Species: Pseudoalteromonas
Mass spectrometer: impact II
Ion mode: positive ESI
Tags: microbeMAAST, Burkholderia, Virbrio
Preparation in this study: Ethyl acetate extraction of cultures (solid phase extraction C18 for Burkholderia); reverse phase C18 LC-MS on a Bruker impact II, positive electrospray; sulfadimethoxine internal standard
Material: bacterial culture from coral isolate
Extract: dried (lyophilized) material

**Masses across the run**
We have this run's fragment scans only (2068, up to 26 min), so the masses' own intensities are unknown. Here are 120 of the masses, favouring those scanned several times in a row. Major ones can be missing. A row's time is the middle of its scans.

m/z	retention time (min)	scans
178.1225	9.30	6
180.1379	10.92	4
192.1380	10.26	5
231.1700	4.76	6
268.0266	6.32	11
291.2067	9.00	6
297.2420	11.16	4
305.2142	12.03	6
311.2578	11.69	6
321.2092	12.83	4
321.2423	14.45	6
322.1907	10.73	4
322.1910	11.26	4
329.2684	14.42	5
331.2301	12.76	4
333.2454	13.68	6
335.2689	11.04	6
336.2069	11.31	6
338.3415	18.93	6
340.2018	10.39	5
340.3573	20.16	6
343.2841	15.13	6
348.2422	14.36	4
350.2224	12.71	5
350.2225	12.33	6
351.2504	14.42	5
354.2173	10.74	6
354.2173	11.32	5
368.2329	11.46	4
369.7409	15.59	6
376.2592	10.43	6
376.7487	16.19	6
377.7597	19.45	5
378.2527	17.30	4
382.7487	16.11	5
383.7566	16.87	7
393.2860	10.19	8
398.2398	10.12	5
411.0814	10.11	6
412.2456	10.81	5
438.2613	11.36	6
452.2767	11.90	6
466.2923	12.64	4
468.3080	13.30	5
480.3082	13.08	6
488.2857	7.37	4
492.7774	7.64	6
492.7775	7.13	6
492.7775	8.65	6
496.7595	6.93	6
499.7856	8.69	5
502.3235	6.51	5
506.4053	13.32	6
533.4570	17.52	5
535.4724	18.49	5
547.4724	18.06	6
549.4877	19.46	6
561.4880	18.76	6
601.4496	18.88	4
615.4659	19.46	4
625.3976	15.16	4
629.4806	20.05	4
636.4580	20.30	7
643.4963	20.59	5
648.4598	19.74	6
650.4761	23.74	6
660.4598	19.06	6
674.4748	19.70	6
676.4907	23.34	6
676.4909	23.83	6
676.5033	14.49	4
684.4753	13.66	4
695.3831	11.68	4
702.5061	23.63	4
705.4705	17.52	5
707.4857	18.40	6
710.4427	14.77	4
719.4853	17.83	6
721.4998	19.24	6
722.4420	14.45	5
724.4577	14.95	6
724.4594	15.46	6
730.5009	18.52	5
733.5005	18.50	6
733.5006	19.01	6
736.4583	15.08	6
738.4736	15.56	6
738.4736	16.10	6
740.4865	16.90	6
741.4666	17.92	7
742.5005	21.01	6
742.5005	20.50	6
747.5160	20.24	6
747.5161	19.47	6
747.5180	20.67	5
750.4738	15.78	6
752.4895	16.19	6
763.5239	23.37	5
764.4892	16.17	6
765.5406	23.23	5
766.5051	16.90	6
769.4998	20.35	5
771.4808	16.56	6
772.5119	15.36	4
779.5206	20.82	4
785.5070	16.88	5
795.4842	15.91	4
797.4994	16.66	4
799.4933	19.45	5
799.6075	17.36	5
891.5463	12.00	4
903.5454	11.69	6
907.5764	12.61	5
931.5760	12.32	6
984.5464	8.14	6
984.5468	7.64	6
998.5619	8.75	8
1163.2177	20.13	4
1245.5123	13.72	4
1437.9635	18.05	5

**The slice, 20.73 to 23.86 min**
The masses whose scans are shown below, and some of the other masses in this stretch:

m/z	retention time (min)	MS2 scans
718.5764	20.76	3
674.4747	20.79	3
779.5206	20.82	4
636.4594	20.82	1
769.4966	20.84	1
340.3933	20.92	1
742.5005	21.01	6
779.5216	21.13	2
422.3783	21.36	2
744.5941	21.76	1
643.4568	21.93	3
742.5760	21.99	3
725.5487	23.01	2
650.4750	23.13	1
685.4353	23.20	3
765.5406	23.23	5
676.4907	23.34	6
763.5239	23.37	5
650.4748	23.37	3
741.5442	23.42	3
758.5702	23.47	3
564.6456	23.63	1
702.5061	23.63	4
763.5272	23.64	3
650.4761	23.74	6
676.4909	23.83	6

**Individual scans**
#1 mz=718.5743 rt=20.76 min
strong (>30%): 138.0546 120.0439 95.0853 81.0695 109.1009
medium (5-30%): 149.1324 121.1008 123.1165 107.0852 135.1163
Ion C40H81NO7P+; neutral C40H80NO7P, RDBE 2; structure open.
Annotated peaks: m/z 149.1324 C11H17+; m/z 138.0546 C7H8NO2+; m/z 135.1163 C10H15+; m/z 123.1165 C9H15+; m/z 121.1008 C9H13+; m/z 120.0439 C7H6NO+; m/z 109.1009 C8H13+; m/z 107.0852 C8H11+; m/z 95.0853 C7H11+; m/z 81.0695 C6H9+

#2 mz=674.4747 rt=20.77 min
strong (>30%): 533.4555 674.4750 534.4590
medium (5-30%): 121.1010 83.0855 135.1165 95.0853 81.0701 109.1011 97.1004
Lipid: PE 31:2 (C36H68NO8P, [M+H]+). Only the total of carbons and double bonds is known.
Annotated peaks: m/z 674.4750 C36H69NO8P+ (precursor); m/z 533.4555 C34H61O4+ loss of C2H8NO4P; m/z 135.1165 C10H15+; m/z 121.1010 C9H13+; m/z 109.1011 C8H13+; m/z 97.1004 C7H13+; m/z 95.0853 C7H11+; m/z 83.0855 C6H11+; m/z 81.0701 C6H9+

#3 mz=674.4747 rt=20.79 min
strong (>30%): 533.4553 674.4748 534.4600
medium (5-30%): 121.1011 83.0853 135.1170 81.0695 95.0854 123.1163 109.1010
PE 31:2, C36H68NO8P, [M+H]+; phosphatidylethanolamine by its class-specific fragments. Sum composition; the individual chains are not resolved.
Annotated peaks: m/z 674.4748 C36H69NO8P+ (precursor); m/z 533.4553 C34H61O4+ loss of C2H8NO4P; m/z 135.1170 C10H15+; m/z 123.1163 C9H15+; m/z 121.1011 C9H13+; m/z 109.1010 C8H13+; m/z 95.0854 C7H11+; m/z 83.0853 C6H11+; m/z 81.0695 C6H9+

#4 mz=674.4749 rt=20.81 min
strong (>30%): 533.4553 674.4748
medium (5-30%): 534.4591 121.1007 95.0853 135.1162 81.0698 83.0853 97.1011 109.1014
Fragments are those of a phosphatidylethanolamine. Mass fits PE 31:2, C36H68NO8P, as [M+H]+.
Annotated peaks: m/z 674.4748 C36H69NO8P+ (precursor); m/z 533.4553 C34H61O4+ loss of C2H8NO4P; m/z 135.1162 C10H15+; m/z 121.1007 C9H13+; m/z 109.1014 C8H13+; m/z 97.1011 C7H13+; m/z 95.0853 C7H11+; m/z 83.0853 C6H11+; m/z 81.0698 C6H9+

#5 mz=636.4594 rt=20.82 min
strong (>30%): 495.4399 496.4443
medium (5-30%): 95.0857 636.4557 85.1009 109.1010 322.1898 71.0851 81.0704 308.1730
phosphatidylethanolamine; PE 28:0; C33H66NO8P; [M+H]+. Only the total of carbons and double bonds is known.
Annotated peaks: m/z 636.4557 C33H67NO8P+ (precursor); m/z 495.4399 C31H59O4+ loss of C2H8NO4P; m/z 109.1010 C8H13+; m/z 95.0857 C7H11+; m/z 85.1009 C6H13+; m/z 81.0704 C6H9+; m/z 71.0851 C5H11+

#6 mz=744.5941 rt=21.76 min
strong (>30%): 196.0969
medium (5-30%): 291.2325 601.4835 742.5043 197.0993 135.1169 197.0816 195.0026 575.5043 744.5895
Fragments with one fitting formula: 135.1169 C10H15+.

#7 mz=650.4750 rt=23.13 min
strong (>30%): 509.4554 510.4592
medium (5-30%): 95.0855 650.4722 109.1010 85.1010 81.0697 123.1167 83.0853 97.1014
Lipid: PE 29:0 (C34H68NO8P, [M+H]+).
Annotated peaks: m/z 650.4722 C34H69NO8P+ (precursor); m/z 509.4554 C32H61O4+ loss of C2H8NO4P; m/z 123.1167 C9H15+; m/z 109.1010 C8H13+; m/z 97.1014 C7H13+; m/z 95.0855 C7H11+; m/z 85.1010 C6H13+; m/z 83.0853 C6H11+; m/z 81.0697 C6H9+

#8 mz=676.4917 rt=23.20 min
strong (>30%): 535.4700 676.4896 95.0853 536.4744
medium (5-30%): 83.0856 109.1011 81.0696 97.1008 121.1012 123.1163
phosphatidylethanolamine; PE 31:1; C36H70NO8P; [M+H]+.
Annotated peaks: m/z 676.4896 C36H71NO8P+ (precursor); m/z 535.4700 C34H63O4+ loss of C2H8NO4P; m/z 123.1163 C9H15+; m/z 121.1012 C9H13+; m/z 109.1011 C8H13+; m/z 97.1008 C7H13+; m/z 95.0853 C7H11+; m/z 83.0856 C6H11+; m/z 81.0696 C6H9+

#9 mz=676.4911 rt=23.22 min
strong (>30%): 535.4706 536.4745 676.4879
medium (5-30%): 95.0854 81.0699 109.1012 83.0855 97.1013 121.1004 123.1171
[M+H]+ of PE 31:1, C36H70NO8P (rule-based lipid annotation). Only the total of carbons and double bonds is known.
Annotated peaks: m/z 676.4879 C36H71NO8P+ (precursor); m/z 535.4706 C34H63O4+ loss of C2H8NO4P; m/z 123.1171 C9H15+; m/z 121.1004 C9H13+; m/z 109.1012 C8H13+; m/z 97.1013 C7H13+; m/z 95.0854 C7H11+; m/z 83.0855 C6H11+; m/z 81.0699 C6H9+

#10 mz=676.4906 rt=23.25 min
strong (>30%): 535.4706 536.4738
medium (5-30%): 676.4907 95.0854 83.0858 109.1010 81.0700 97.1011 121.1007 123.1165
PE 31:1, C36H70NO8P, [M+H]+; phosphatidylethanolamine by its class-specific fragments.
Annotated peaks: m/z 676.4907 C36H71NO8P+ (precursor); m/z 535.4706 C34H63O4+ loss of C2H8NO4P; m/z 123.1165 C9H15+; m/z 121.1007 C9H13+; m/z 109.1010 C8H13+; m/z 97.1011 C7H13+; m/z 95.0854 C7H11+; m/z 83.0858 C6H11+; m/z 81.0700 C6H9+

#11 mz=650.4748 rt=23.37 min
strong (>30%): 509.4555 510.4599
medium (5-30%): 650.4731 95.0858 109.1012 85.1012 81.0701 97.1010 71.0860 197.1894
PE 29:0, C34H68NO8P, [M+H]+; phosphatidylethanolamine by its class-specific fragments.
Annotated peaks: m/z 650.4731 C34H69NO8P+ (precursor); m/z 509.4555 C32H61O4+ loss of C2H8NO4P; m/z 197.1894 C13H25O+; m/z 109.1012 C8H13+; m/z 97.1010 C7H13+; m/z 95.0858 C7H11+; m/z 85.1012 C6H13+; m/z 81.0701 C6H9+; m/z 71.0860 C5H11+

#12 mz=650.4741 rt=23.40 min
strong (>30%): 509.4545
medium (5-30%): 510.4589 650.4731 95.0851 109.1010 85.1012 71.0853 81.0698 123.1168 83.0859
[M+H]+ of PE 29:0, C34H68NO8P (rule-based lipid annotation).
Annotated peaks: m/z 650.4731 C34H69NO8P+ (precursor); m/z 509.4545 C32H61O4+ loss of C2H8NO4P; m/z 123.1168 C9H15+; m/z 109.1010 C8H13+; m/z 95.0851 C7H11+; m/z 85.1012 C6H13+; m/z 83.0859 C6H11+; m/z 81.0698 C6H9+; m/z 71.0853 C5H11+

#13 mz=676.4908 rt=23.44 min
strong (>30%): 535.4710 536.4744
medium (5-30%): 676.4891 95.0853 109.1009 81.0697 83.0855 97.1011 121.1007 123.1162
Level 3: PE 31:1 | C36H70NO8P | [M+H]+. Only the total of carbons and double bonds is known.
Annotated peaks: m/z 676.4891 C36H71NO8P+ (precursor); m/z 535.4710 C34H63O4+ loss of C2H8NO4P; m/z 123.1162 C9H15+; m/z 121.1007 C9H13+; m/z 109.1009 C8H13+; m/z 97.1011 C7H13+; m/z 95.0853 C7H11+; m/z 83.0855 C6H11+; m/z 81.0697 C6H9+

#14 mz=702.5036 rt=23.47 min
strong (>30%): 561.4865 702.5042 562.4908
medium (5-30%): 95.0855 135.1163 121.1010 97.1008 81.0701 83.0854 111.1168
PE 33:2, C38H72NO8P, [M+H]+; phosphatidylethanolamine by its class-specific fragments.
Annotated peaks: m/z 702.5042 C38H73NO8P+ (precursor); m/z 561.4865 C36H65O4+ loss of C2H8NO4P; m/z 135.1163 C10H15+; m/z 121.1010 C9H13+; m/z 111.1168 C8H15+; m/z 97.1008 C7H13+; m/z 95.0855 C7H11+; m/z 83.0854 C6H11+; m/z 81.0701 C6H9+

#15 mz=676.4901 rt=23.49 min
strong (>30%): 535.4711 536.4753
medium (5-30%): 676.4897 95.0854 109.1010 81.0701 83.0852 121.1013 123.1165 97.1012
phosphatidylethanolamine; PE 31:1; C36H70NO8P; [M+H]+.
Annotated peaks: m/z 676.4897 C36H71NO8P+ (precursor); m/z 535.4711 C34H63O4+ loss of C2H8NO4P; m/z 123.1165 C9H15+; m/z 121.1013 C9H13+; m/z 109.1010 C8H13+; m/z 97.1012 C7H13+; m/z 95.0854 C7H11+; m/z 83.0852 C6H11+; m/z 81.0701 C6H9+

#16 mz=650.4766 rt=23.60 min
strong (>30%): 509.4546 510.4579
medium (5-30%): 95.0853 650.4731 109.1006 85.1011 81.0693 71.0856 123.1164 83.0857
Lipid: PE 29:0 (C34H68NO8P, [M+H]+). Only the total of carbons and double bonds is known.
Annotated peaks: m/z 650.4731 C34H69NO8P+ (precursor); m/z 509.4546 C32H61O4+ loss of C2H8NO4P; m/z 123.1164 C9H15+; m/z 109.1006 C8H13+; m/z 95.0853 C7H11+; m/z 85.1011 C6H13+; m/z 83.0857 C6H11+; m/z 81.0693 C6H9+; m/z 71.0856 C5H11+

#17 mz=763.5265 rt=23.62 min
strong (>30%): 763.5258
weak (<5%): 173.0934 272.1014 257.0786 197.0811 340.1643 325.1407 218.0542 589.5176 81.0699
Fragments with one fitting formula: 81.0699 C6H9+.

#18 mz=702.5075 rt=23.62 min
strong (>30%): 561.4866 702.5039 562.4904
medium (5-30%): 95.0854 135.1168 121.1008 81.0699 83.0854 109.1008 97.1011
[M+H]+ of PE 33:2, C38H72NO8P (rule-based lipid annotation). Sum composition; the individual chains are not resolved.
Annotated peaks: m/z 702.5039 C38H73NO8P+ (precursor); m/z 561.4866 C36H65O4+ loss of C2H8NO4P; m/z 135.1168 C10H15+; m/z 121.1008 C9H13+; m/z 109.1008 C8H13+; m/z 97.1011 C7H13+; m/z 95.0854 C7H11+; m/z 83.0854 C6H11+; m/z 81.0699 C6H9+

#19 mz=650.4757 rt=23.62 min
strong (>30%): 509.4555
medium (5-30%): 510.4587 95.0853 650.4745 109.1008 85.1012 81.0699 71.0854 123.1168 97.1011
Level 3: PE 29:0 | C34H68NO8P | [M+H]+. Sum composition; the individual chains are not resolved.
Annotated peaks: m/z 650.4745 C34H69NO8P+ (precursor); m/z 509.4555 C32H61O4+ loss of C2H8NO4P; m/z 123.1168 C9H15+; m/z 109.1008 C8H13+; m/z 97.1011 C7H13+; m/z 95.0853 C7H11+; m/z 85.1012 C6H13+; m/z 81.0699 C6H9+; m/z 71.0854 C5H11+

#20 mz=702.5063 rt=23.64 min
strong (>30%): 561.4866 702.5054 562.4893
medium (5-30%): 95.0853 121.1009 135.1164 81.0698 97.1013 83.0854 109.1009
Fragments are those of a phosphatidylethanolamine. Mass fits PE 33:2, C38H72NO8P, as [M+H]+. Sum composition; the individual chains are not resolved.
Annotated peaks: m/z 702.5054 C38H73NO8P+ (precursor); m/z 561.4866 C36H65O4+ loss of C2H8NO4P; m/z 135.1164 C10H15+; m/z 121.1009 C9H13+; m/z 109.1009 C8H13+; m/z 97.1013 C7H13+; m/z 95.0853 C7H11+; m/z 83.0854 C6H11+; m/z 81.0698 C6H9+

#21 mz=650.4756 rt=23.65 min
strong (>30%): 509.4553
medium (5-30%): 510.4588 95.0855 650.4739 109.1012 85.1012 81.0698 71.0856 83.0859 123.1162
Fragments are those of a phosphatidylethanolamine. Mass fits PE 29:0, C34H68NO8P, as [M+H]+.
Annotated peaks: m/z 650.4739 C34H69NO8P+ (precursor); m/z 509.4553 C32H61O4+ loss of C2H8NO4P; m/z 123.1162 C9H15+; m/z 109.1012 C8H13+; m/z 95.0855 C7H11+; m/z 85.1012 C6H13+; m/z 83.0859 C6H11+; m/z 81.0698 C6H9+; m/z 71.0856 C5H11+

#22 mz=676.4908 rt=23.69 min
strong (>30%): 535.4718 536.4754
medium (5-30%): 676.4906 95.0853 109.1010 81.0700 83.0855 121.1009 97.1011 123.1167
Fragments are those of a phosphatidylethanolamine. Mass fits PE 31:1, C36H70NO8P, as [M+H]+.
Annotated peaks: m/z 676.4906 C36H71NO8P+ (precursor); m/z 535.4718 C34H63O4+ loss of C2H8NO4P; m/z 123.1167 C9H15+; m/z 121.1009 C9H13+; m/z 109.1010 C8H13+; m/z 97.1011 C7H13+; m/z 95.0853 C7H11+; m/z 83.0855 C6H11+; m/z 81.0700 C6H9+

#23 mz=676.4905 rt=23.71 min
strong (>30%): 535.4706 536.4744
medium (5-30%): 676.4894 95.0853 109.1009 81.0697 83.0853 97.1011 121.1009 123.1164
Fragments are those of a phosphatidylethanolamine. Mass fits PE 31:1, C36H70NO8P, as [M+H]+.
Annotated peaks: m/z 676.4894 C36H71NO8P+ (precursor); m/z 535.4706 C34H63O4+ loss of C2H8NO4P; m/z 123.1164 C9H15+; m/z 121.1009 C9H13+; m/z 109.1009 C8H13+; m/z 97.1011 C7H13+; m/z 95.0853 C7H11+; m/z 83.0853 C6H11+; m/z 81.0697 C6H9+

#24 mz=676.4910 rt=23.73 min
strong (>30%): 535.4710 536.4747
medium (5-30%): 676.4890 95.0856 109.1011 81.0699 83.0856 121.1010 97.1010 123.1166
Fragments are those of a phosphatidylethanolamine. Mass fits PE 31:1, C36H70NO8P, as [M+H]+.
Annotated peaks: m/z 676.4890 C36H71NO8P+ (precursor); m/z 535.4710 C34H63O4+ loss of C2H8NO4P; m/z 123.1166 C9H15+; m/z 121.1010 C9H13+; m/z 109.1011 C8H13+; m/z 97.1010 C7H13+; m/z 95.0856 C7H11+; m/z 83.0856 C6H11+; m/z 81.0699 C6H9+

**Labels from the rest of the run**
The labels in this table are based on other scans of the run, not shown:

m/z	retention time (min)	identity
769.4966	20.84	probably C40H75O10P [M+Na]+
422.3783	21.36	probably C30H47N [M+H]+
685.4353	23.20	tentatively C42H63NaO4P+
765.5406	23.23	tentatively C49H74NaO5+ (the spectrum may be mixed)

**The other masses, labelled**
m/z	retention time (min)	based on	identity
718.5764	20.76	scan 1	C40H81NO7P+
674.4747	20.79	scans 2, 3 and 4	PE 31:2, C36H68NO8P [M+H]+
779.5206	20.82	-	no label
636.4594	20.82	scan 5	PE 28:0, C33H66NO8P [M+H]+
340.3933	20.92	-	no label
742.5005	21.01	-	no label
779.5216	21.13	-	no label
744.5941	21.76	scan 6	no label
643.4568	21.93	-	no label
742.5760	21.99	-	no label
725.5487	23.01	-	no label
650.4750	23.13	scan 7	PE 29:0, C34H68NO8P [M+H]+
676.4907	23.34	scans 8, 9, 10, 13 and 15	PE 31:1, C36H70NO8P [M+H]+
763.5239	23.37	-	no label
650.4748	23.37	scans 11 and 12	PE 29:0, C34H68NO8P [M+H]+
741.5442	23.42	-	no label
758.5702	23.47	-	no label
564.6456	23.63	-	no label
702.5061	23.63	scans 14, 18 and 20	PE 33:2, C38H72NO8P [M+H]+
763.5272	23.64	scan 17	no label
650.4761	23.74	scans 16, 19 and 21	PE 29:0, C34H68NO8P [M+H]+
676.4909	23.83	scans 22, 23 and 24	PE 31:1, C36H70NO8P [M+H]+